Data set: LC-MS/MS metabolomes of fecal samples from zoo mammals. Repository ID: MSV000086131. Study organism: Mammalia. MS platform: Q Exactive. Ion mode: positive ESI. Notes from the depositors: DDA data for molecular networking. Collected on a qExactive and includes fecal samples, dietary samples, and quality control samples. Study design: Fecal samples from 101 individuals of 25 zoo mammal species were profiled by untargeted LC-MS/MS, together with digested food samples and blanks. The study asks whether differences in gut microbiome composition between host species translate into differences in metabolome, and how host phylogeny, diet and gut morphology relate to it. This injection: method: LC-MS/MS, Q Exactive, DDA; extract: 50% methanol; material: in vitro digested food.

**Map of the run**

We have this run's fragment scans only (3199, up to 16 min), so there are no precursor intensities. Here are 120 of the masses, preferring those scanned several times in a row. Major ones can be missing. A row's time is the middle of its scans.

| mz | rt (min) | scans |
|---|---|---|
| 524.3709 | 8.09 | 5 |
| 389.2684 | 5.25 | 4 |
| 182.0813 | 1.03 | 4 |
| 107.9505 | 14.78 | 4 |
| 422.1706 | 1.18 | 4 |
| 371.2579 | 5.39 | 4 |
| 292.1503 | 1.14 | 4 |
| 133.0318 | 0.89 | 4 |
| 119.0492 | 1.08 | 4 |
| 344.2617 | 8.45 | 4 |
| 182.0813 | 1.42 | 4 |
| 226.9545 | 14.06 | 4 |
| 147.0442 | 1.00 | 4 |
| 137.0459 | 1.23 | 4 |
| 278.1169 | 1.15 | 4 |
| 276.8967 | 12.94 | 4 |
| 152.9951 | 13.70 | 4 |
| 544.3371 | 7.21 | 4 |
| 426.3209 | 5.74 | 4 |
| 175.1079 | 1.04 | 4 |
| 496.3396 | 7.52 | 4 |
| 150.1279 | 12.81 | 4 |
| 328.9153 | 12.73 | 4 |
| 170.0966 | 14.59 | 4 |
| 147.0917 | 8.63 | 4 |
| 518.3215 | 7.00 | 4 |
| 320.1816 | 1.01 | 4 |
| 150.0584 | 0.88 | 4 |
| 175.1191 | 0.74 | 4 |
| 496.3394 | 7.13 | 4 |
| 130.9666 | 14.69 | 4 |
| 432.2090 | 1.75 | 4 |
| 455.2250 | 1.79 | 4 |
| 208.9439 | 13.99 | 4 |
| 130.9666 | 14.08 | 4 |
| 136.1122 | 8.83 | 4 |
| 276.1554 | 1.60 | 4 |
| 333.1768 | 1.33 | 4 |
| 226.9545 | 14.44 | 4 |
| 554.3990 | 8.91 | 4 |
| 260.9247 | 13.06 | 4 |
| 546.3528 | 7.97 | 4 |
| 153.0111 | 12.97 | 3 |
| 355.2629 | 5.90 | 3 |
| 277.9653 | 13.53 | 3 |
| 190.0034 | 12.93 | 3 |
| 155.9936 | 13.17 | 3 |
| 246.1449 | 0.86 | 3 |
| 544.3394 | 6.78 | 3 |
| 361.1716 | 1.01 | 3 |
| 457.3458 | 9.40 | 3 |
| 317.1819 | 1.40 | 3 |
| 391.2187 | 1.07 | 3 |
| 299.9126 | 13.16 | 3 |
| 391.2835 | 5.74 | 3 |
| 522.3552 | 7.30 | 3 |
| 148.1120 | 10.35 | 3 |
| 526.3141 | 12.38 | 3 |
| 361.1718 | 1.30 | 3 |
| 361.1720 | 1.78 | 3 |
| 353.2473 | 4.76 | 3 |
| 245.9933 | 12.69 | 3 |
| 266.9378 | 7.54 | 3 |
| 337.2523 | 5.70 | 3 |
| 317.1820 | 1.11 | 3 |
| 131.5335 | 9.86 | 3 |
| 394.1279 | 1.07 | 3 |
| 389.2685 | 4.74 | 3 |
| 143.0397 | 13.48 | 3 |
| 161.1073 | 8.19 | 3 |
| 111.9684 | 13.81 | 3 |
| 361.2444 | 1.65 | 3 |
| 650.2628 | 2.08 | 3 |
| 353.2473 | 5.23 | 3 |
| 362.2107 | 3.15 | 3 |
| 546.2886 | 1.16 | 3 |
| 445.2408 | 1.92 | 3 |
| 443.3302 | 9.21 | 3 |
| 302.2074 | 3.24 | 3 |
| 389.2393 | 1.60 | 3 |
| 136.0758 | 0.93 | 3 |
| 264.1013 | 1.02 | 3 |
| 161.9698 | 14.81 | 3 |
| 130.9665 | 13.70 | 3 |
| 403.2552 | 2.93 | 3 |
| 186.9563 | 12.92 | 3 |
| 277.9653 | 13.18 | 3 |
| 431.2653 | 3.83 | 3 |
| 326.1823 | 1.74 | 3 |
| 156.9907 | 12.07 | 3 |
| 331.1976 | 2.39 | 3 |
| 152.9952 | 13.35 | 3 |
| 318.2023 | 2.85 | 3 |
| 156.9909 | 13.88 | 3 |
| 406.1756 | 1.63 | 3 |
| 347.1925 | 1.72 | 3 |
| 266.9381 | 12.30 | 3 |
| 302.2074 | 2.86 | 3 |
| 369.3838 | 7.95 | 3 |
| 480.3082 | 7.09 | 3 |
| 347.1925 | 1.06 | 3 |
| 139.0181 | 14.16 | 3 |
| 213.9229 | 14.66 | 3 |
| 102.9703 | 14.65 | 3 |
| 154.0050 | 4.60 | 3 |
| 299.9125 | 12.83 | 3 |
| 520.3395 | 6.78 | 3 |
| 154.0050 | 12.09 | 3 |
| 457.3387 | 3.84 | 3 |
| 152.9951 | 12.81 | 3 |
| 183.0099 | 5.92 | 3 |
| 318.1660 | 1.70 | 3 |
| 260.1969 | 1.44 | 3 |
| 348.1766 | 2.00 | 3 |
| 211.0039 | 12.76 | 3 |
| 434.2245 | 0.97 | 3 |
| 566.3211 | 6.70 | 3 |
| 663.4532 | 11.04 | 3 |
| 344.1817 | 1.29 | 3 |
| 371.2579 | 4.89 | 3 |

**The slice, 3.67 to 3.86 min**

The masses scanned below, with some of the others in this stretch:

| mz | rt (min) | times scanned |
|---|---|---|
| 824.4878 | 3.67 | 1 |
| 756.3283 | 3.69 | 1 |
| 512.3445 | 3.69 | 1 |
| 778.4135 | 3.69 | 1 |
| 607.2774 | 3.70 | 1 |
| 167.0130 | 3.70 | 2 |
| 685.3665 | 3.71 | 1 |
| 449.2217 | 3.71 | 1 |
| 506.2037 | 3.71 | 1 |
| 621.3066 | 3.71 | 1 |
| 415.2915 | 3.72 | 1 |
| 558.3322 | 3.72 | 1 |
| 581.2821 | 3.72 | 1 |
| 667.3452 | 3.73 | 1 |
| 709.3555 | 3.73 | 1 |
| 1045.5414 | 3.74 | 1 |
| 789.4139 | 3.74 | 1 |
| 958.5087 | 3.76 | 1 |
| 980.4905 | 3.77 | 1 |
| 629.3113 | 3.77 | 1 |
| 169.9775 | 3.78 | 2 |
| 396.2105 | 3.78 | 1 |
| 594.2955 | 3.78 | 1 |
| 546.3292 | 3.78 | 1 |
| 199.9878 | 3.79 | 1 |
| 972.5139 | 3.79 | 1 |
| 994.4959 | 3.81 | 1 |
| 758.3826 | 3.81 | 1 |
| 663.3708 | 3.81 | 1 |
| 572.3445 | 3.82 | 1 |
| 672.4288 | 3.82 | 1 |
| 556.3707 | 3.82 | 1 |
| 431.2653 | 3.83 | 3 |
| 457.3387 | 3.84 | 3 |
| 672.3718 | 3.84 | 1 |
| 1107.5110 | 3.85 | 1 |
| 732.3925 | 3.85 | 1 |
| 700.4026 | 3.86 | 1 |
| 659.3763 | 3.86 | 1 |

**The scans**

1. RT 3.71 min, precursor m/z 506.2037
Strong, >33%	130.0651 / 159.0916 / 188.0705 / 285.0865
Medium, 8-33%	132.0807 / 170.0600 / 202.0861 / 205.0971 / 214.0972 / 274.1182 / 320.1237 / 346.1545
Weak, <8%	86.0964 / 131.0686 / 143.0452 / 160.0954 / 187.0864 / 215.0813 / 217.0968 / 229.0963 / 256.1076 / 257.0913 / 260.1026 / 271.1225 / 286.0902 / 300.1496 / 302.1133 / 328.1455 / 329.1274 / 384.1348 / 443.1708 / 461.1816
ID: Ion C26H28N5O6+, likely [M+H]+ of C26H27N5O6; structure open. Confidence 0.91.
Ranked candidates for C26H27N5O6 [M+H]+: NC(Cc1c[nH]c2ccccc12)C(=O)NC(CC(=O)O)C(=O)NC(Cc1c[nH]c2ccccc12)C(=O)O (0.45) | NC(CC(=O)O)C(=O)NC(Cc1c[nH]c2ccccc12)C(=O)NC(Cc1c[nH]c2ccccc12)C(=O)O (0.06) | NC(Cc1c[nH]c2ccccc12)C(=O)OC(=O)CC(N)C(=O)OC(=O)C(N)Cc1c[nH]c2ccccc12 (0.06) | something else (0.43)
Assigned peaks: 443.1708 C25H23N4O4+ | 346.1545 C21H20N3O2+ | 320.1237 C15H18N3O5+ | 302.1133 C15H16N3O4+ | 285.0865 C15H13N2O4+ | 274.1182 C14H16N3O3+ | 257.0913 C14H13N2O3+ | 256.1076 C14H14N3O2+ | 215.0813 C12H11N2O2+ | 214.0972 C12H12N3O+ | 205.0971 C11H13N2O2+ | 202.0861 C12H12NO2+ | 188.0705 C11H10NO2+ | 170.0600 C11H8NO+ | 159.0916 C10H11N2+ | 132.0807 C9H10N+ | 130.0651 C9H8N+

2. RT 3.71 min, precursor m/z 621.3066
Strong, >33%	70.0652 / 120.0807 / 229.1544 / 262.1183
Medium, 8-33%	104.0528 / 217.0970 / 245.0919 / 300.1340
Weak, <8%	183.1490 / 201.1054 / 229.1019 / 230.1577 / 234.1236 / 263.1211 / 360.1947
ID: Ion C29H45N6O7S+, likely [M+H]+ of C29H44N6O7S; structure open. Confidence 0.99.
Ranked candidates for C29H44N6O7S [M+H]+: CSCCC(NC(=O)C(CC(N)=O)NC(=O)C(N)Cc1ccccc1)C(=O)N1CCCC1C(=O)NC(CC(C)C)C(=O)O (in silico) (0.07) | CCC(C)C(NC(=O)C1CCCN1C(=O)C(CCSC)NC(=O)C(CC(N)=O)NC(=O)C(N)Cc1ccccc1)C(=O)O (in silico) (0.03) | something else (0.90)
Assigned peaks: 262.1183 C13H16N3O3+ | 234.1236 C12H16N3O2+ | 229.1544 C11H21N2O3+ | 217.0970 C12H13N2O2+ | 120.0807 C8H10N+ | 104.0528 C4H10NS+ | 70.0652 C4H8N+

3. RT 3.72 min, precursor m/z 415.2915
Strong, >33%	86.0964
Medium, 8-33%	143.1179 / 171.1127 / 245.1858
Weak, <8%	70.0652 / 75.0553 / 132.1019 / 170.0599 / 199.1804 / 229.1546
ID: [M+H]+ of C20H38N4O5; a weak lead is CC(C)CC(NC(=O)C(CC(C)C)NC(=O)C(NC(=O)C(C)N)C(C)C)C(=O)O or something close to it. Confidence 0.51.
Assigned peaks: 245.1858 C12H25N2O3+ | 199.1804 C11H23N2O+ | 171.1127 C8H15N2O2+ | 143.1179 C7H15N2O+ | 86.0964 C5H12N+

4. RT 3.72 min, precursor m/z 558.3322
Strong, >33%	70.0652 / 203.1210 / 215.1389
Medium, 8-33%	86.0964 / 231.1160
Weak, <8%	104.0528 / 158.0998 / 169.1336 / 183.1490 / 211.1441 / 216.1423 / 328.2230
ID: Ion C26H48N5O6S+, likely [M+H]+ of C26H47N5O6S; structure open. Confidence 0.98.
Assigned peaks: 328.2230 C16H30N3O4+ | 215.1389 C10H19N2O3+ | 203.1210 C9H19N2OS+ | 158.0998 C8H16NS+ | 86.0964 C5H12N+ | 70.0652 C4H8N+

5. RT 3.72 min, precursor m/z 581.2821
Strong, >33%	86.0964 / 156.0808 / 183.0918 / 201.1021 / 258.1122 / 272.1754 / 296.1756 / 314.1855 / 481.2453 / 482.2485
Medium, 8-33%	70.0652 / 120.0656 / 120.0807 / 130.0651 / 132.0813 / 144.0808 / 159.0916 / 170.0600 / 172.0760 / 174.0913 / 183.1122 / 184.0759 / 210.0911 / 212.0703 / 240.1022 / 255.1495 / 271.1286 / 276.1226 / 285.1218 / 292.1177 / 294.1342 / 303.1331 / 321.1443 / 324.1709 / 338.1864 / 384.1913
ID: Low-mass fragments fit 159.0916 C10H11N2+, 156.0808 C11H10N+, 144.0808 C10H10N+, 132.0813 C9H10N+, 130.0651 C9H8N+, 120.0807 C8H10N+, 120.0656 C4H10NO3+, 86.0964 C5H12N+, 70.0652 C4H8N+. Tentative formulas, best first: C27H41N4O10+ 0.14. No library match.

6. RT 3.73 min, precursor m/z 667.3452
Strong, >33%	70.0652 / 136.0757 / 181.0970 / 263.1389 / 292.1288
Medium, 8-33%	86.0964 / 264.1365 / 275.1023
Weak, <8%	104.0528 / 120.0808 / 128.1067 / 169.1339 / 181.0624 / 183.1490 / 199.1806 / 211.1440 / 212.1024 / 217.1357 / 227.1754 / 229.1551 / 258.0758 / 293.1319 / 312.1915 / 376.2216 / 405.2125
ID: Ion C34H47N6O8+, likely [M+H]+ of C34H46N6O8; structure open. Confidence 0.80.
Ranked candidates for C34H46N6O8 [M+H]+: CC(C)CC(NC(=O)C(Cc1ccc(O)cc1)NC(=O)C(N)CCC(N)=O)C(=O)N1CCCC1C(=O)NC(Cc1ccccc1)C(=O)O (in silico) (0.11) | something else (0.89)
Assigned peaks: 292.1288 C14H18N3O4+ | 275.1023 C14H15N2O4+ | 263.1389 C14H19N2O3+ | 258.0758 C14H12NO4+ | 227.1754 C12H23N2O2+ | 211.1440 C11H19N2O2+ | 181.0970 C9H13N2O2+ | 136.0757 C8H10NO+ | 86.0964 C5H12N+ | 70.0652 C4H8N+

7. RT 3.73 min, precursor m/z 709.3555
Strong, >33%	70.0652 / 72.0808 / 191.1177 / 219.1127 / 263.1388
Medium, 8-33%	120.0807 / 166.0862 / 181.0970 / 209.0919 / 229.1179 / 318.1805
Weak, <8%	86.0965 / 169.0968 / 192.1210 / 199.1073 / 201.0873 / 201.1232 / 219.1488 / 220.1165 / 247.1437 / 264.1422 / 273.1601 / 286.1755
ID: Composition C36H49N6O9+; not identified further. Confidence 0.99.
Assigned peaks: 318.1805 C17H24N3O3+ | 263.1388 C14H19N2O3+ | 247.1437 C14H19N2O2+ | 229.1179 C10H17N2O4+ | 219.1488 C13H19N2O+ | 219.1127 C12H15N2O2+ | 209.0919 C10H13N2O3+ | 201.1232 C9H17N2O3+ | 191.1177 C11H15N2O+ | 181.0970 C9H13N2O2+ | 166.0862 C9H12NO2+ | 120.0807 C8H10N+ | 86.0965 C5H12N+ | 72.0808 C4H10N+ | 70.0652 C4H8N+

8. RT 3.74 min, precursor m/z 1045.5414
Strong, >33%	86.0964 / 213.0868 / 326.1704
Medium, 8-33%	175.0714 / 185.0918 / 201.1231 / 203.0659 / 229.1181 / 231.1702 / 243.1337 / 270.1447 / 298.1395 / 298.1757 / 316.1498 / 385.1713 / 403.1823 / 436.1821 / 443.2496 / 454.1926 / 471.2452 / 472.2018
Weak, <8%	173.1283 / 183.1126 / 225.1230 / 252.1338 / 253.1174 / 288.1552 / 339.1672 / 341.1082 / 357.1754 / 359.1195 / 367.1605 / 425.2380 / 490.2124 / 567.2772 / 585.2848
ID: Low-mass fragments fit 173.1283 C8H17N2O2+, 86.0964 C5H12N+. No formula scored well. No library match.

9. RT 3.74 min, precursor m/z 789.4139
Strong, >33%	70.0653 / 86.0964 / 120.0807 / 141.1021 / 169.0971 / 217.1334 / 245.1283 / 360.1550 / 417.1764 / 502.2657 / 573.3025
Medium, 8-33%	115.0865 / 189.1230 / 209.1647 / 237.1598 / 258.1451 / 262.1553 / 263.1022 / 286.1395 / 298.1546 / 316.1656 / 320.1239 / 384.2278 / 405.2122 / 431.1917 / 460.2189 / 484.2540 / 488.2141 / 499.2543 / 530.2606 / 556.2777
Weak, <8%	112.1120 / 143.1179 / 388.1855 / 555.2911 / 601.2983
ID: Tentative composition C37H57N8O11+. Confidence 0.50.
Assigned peaks: 601.2983 C29H41N6O8+ | 384.2278 C22H30N3O3+ | 360.1550 C18H22N3O5+ | 320.1239 C15H18N3O5+ | 316.1656 C17H22N3O3+ | 298.1546 C17H20N3O2+ | 286.1395 C12H20N3O5+ | 263.1022 C13H15N2O4+ | 262.1553 C14H20N3O2+ | 258.1451 C11H20N3O4+ | 245.1283 C14H17N2O2+ | 237.1598 C13H21N2O2+ | 217.1334 C13H17N2O+ | 209.1647 C12H21N2O+ | 189.1230 C8H17N2O3+ | 169.0971 C8H13N2O2+ | 143.1179 C7H15N2O+ | 141.1021 C7H13N2O+ | 120.0807 C8H10N+ | 115.0865 C5H11N2O+ | 112.1120 C7H14N+ | 86.0964 C5H12N+ | 70.0653 C4H8N+

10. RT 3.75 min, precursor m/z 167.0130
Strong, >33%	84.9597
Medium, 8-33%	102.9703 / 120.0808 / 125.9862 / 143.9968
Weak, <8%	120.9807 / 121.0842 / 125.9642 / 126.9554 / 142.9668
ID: Reads as calcium adduct ion (CaC5H7N2O2+). Confidence 0.86.

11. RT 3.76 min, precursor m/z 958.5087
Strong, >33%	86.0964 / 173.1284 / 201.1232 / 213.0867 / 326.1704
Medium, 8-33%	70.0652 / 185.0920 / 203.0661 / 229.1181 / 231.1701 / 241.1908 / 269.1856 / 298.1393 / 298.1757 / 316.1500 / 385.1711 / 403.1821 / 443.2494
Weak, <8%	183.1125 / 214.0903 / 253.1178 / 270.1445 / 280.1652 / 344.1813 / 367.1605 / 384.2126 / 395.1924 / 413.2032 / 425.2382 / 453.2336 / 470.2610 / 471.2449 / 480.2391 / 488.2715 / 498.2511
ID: Tentative composition C42H72N9O16+. Confidence 0.78.
Assigned peaks: 384.2126 C18H30N3O6+ | 326.1704 C15H24N3O5+ | 316.1500 C13H22N3O6+ | 298.1757 C14H24N3O4+ | 298.1393 C13H20N3O5+ | 280.1652 C14H22N3O3+ | 270.1445 C12H20N3O4+ | 269.1856 C14H25N2O3+ | 241.1908 C13H25N2O2+ | 231.1701 C11H23N2O3+ | 229.1181 C10H17N2O4+ | 213.0867 C9H13N2O4+ | 203.0661 C7H11N2O5+ | 201.1232 C9H17N2O3+ | 185.0920 C8H13N2O3+ | 173.1284 C8H17N2O2+ | 86.0964 C5H12N+ | 70.0652 C4H8N+

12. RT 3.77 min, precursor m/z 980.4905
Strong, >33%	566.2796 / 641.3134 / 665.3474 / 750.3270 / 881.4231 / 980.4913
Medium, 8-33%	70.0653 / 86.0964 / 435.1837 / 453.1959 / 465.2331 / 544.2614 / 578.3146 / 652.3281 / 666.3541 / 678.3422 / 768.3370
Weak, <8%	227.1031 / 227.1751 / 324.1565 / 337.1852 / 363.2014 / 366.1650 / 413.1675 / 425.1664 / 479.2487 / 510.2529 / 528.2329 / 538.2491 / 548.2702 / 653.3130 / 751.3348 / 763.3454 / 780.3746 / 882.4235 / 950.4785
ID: Tentative composition C42H71N9NaO16+. Confidence 0.61.
Assigned peaks: 980.4913 C42H71N9NaO16+ precursor | 950.4785 C41H69N9NaO15+ | 227.1751 C12H23N2O2+ | 86.0964 C5H12N+ | 70.0653 C4H8N+

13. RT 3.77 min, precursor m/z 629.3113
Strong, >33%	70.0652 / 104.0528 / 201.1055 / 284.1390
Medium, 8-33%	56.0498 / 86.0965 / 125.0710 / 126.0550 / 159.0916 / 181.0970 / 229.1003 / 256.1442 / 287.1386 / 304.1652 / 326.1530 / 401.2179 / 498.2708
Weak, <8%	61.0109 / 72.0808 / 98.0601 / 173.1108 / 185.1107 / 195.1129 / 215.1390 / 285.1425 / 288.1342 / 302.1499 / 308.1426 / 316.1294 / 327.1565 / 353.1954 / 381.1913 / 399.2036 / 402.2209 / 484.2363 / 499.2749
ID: Ion C31H45N6O6S+, likely [M+H]+ of C31H44N6O6S; structure open. Confidence 1.00.
Ranked candidates for C31H44N6O6S [M+H]+: CSCCC(N)C(=O)N1CCCC1C(=O)N1CCCC1C(=O)NC(Cc1c[nH]c2ccccc12)C(=O)NC(C(=O)O)C(C)C (in silico) (0.22) | something else (0.78)
Assigned peaks: 498.2708 C26H36N5O5+ | 304.1652 C16H22N3O3+ | 215.1390 C10H19N2O3+ | 201.1055 C9H17N2OS+ | 181.0970 C9H13N2O2+ | 159.0916 C10H11N2+ | 126.0550 C6H8NO2+ | 125.0710 C6H9N2O+ | 104.0528 C4H10NS+ | 98.0601 C5H8NO+ | 86.0965 C5H12N+ | 70.0652 C4H8N+ | 56.0498 C3H6N+

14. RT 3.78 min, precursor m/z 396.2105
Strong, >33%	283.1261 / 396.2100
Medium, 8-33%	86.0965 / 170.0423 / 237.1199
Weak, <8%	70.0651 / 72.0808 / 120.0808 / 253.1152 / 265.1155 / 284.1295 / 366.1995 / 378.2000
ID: Ion C17H31N3NaO6+, likely [M+Na]+ of C17H31N3O6; structure open. Confidence 0.98.
Assigned peaks: 396.2100 C17H31N3NaO6+ precursor | 283.1261 C11H20N2NaO5+ | 265.1155 C11H18N2NaO4+ | 237.1199 C10H18N2NaO3+ | 170.0423 C5H9NNaO4+ | 86.0965 C5H12N+ | 70.0651 C4H8N+

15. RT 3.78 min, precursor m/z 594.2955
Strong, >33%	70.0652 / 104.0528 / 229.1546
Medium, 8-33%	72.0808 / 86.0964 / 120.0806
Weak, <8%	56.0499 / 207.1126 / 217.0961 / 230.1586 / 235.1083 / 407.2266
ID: Tentative composition C28H44N5O7S+. Confidence 0.75.
Ranked candidates for C28H43N5O7S [M+H]+: CSCCC(NC(=O)C1CCCN1C(=O)C(N)CC(C)C)C(=O)NC(Cc1ccccc1)C(=O)NC(CO)C(=O)O (0.04) | CCC(C)C(NC(=O)C1CCCN1C(=O)C(CCSC)NC(=O)C(Cc1ccc(O)cc1)NC(=O)C(C)N)C(=O)O (in silico) (0.03) | CCC(C)C(NC(=O)C1CCCN1C(=O)C(NC(=O)C(Cc1ccc(O)cc1)NC(=O)C(N)CS)C(C)C)C(=O)O (in silico) (0.03) | something else (0.90)
Assigned peaks: 235.1083 C12H15N2O3+ | 229.1546 C11H21N2O3+ | 207.1126 C11H15N2O2+ | 120.0806 C8H10N+ | 104.0528 C4H10NS+ | 86.0964 C5H12N+ | 72.0808 C4H10N+ | 70.0652 C4H8N+ | 56.0499 C3H6N+

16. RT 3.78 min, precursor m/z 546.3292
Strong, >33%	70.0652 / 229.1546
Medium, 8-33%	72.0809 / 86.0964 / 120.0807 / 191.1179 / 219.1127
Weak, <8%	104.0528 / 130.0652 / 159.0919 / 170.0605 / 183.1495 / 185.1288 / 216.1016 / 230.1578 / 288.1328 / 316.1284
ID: Composition C28H44N5O6+; not identified further. Confidence 0.99. Class: Polypeptides.
Assigned peaks: 229.1546 C11H21N2O3+ | 219.1127 C12H15N2O2+ | 216.1016 C13H14NO2+ | 191.1179 C11H15N2O+ | 159.0919 C10H11N2+ | 130.0652 C9H8N+ | 120.0807 C8H10N+ | 86.0964 C5H12N+ | 72.0809 C4H10N+ | 70.0652 C4H8N+

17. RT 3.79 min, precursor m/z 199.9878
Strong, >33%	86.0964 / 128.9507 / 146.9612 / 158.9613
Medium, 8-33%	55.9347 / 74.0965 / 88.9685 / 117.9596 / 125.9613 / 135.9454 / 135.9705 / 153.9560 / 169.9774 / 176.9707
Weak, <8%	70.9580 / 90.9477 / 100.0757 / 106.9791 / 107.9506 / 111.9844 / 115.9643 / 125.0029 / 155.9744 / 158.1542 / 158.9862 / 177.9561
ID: Reads as inorganic or metal-containing ion. Confidence 0.80.

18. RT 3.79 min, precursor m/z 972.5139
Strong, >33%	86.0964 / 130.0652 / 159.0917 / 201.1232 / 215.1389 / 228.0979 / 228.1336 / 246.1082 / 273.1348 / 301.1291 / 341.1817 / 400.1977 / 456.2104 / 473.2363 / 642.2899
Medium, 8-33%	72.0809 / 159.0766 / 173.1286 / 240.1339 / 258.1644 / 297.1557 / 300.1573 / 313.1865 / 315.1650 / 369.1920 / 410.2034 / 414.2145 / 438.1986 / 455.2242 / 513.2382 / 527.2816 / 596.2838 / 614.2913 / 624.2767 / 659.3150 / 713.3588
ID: Tentative composition C45H70N11O13+. Confidence 0.59.
Assigned peaks: 456.2104 C20H26N9O4+ | 315.1650 C12H27O9+ | 300.1573 C14H18N7O+ | 297.1557 C13H21N4O4+ | 273.1348 C14H17N4O2+ | 246.1082 C9H16N3O5+ | 240.1339 C11H18N3O3+ | 228.1336 C10H18N3O3+ | 228.0979 C9H14N3O4+ | 215.1389 C10H19N2O3+ | 201.1232 C9H17N2O3+ | 173.1286 C8H17N2O2+ | 159.0917 C10H11N2+ | 159.0766 C6H11N2O3+ | 130.0652 C9H8N+ | 86.0964 C5H12N+ | 72.0809 C4H10N+

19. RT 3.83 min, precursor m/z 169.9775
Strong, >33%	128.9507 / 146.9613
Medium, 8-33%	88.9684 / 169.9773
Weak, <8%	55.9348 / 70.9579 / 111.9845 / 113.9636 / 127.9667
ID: Reads as inorganic or metal-containing ion. Confidence 0.80.

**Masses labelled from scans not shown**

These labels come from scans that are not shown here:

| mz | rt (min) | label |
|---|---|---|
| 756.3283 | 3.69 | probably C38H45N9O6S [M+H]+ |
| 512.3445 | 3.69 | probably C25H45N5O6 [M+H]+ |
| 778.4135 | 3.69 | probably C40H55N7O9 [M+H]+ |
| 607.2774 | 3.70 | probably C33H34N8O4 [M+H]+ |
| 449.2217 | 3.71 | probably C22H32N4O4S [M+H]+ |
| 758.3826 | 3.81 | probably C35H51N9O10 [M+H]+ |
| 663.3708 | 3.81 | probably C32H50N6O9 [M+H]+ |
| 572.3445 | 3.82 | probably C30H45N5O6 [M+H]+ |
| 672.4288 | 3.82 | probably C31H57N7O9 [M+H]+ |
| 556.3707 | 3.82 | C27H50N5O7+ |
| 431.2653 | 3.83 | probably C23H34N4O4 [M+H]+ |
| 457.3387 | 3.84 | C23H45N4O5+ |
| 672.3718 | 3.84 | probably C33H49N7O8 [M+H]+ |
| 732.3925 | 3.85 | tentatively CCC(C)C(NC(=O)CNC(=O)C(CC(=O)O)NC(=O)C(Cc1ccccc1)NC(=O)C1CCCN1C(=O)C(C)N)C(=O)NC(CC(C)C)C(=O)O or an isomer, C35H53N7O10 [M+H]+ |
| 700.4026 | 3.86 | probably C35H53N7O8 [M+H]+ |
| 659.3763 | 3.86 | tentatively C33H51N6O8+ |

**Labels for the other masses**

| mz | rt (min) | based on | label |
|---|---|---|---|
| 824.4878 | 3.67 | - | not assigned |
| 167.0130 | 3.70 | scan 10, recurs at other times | probably a calcium adduct ion (perhaps background, or a peak's tail) |
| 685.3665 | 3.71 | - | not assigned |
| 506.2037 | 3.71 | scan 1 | probably C26H27N5O6 [M+H]+ |
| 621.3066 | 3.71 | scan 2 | probably C29H44N6O7S [M+H]+ |
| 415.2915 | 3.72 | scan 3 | tentatively CC(C)CC(NC(=O)C(CC(C)C)NC(=O)C(NC(=O)C(C)N)C(C)C)C(=O)O or an isomer, C20H38N4O5 [M+H]+ |
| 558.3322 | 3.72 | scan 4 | probably C26H47N5O6S [M+H]+ |
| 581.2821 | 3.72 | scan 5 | not assigned |
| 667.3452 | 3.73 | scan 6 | probably C34H46N6O8 [M+H]+ |
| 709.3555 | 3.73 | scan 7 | C36H49N6O9+ |
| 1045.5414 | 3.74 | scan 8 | not assigned |
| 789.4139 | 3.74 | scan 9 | tentatively C37H57N8O11+ |
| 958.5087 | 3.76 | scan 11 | tentatively C42H72N9O16+ |
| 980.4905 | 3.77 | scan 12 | tentatively C42H71N9NaO16+ |
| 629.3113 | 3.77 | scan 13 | probably C31H44N6O6S [M+H]+ |
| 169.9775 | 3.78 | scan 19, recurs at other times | probably an inorganic or metal-containing ion (perhaps background, or a peak's tail) |
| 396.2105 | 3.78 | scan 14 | probably C17H31N3O6 [M+Na]+ |
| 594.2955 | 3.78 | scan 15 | tentatively C28H44N5O7S+ |
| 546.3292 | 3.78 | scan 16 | C28H44N5O6+ |
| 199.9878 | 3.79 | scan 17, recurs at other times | probably an inorganic or metal-containing ion (perhaps background, or a peak's tail) |
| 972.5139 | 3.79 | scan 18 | tentatively C45H70N11O13+ |
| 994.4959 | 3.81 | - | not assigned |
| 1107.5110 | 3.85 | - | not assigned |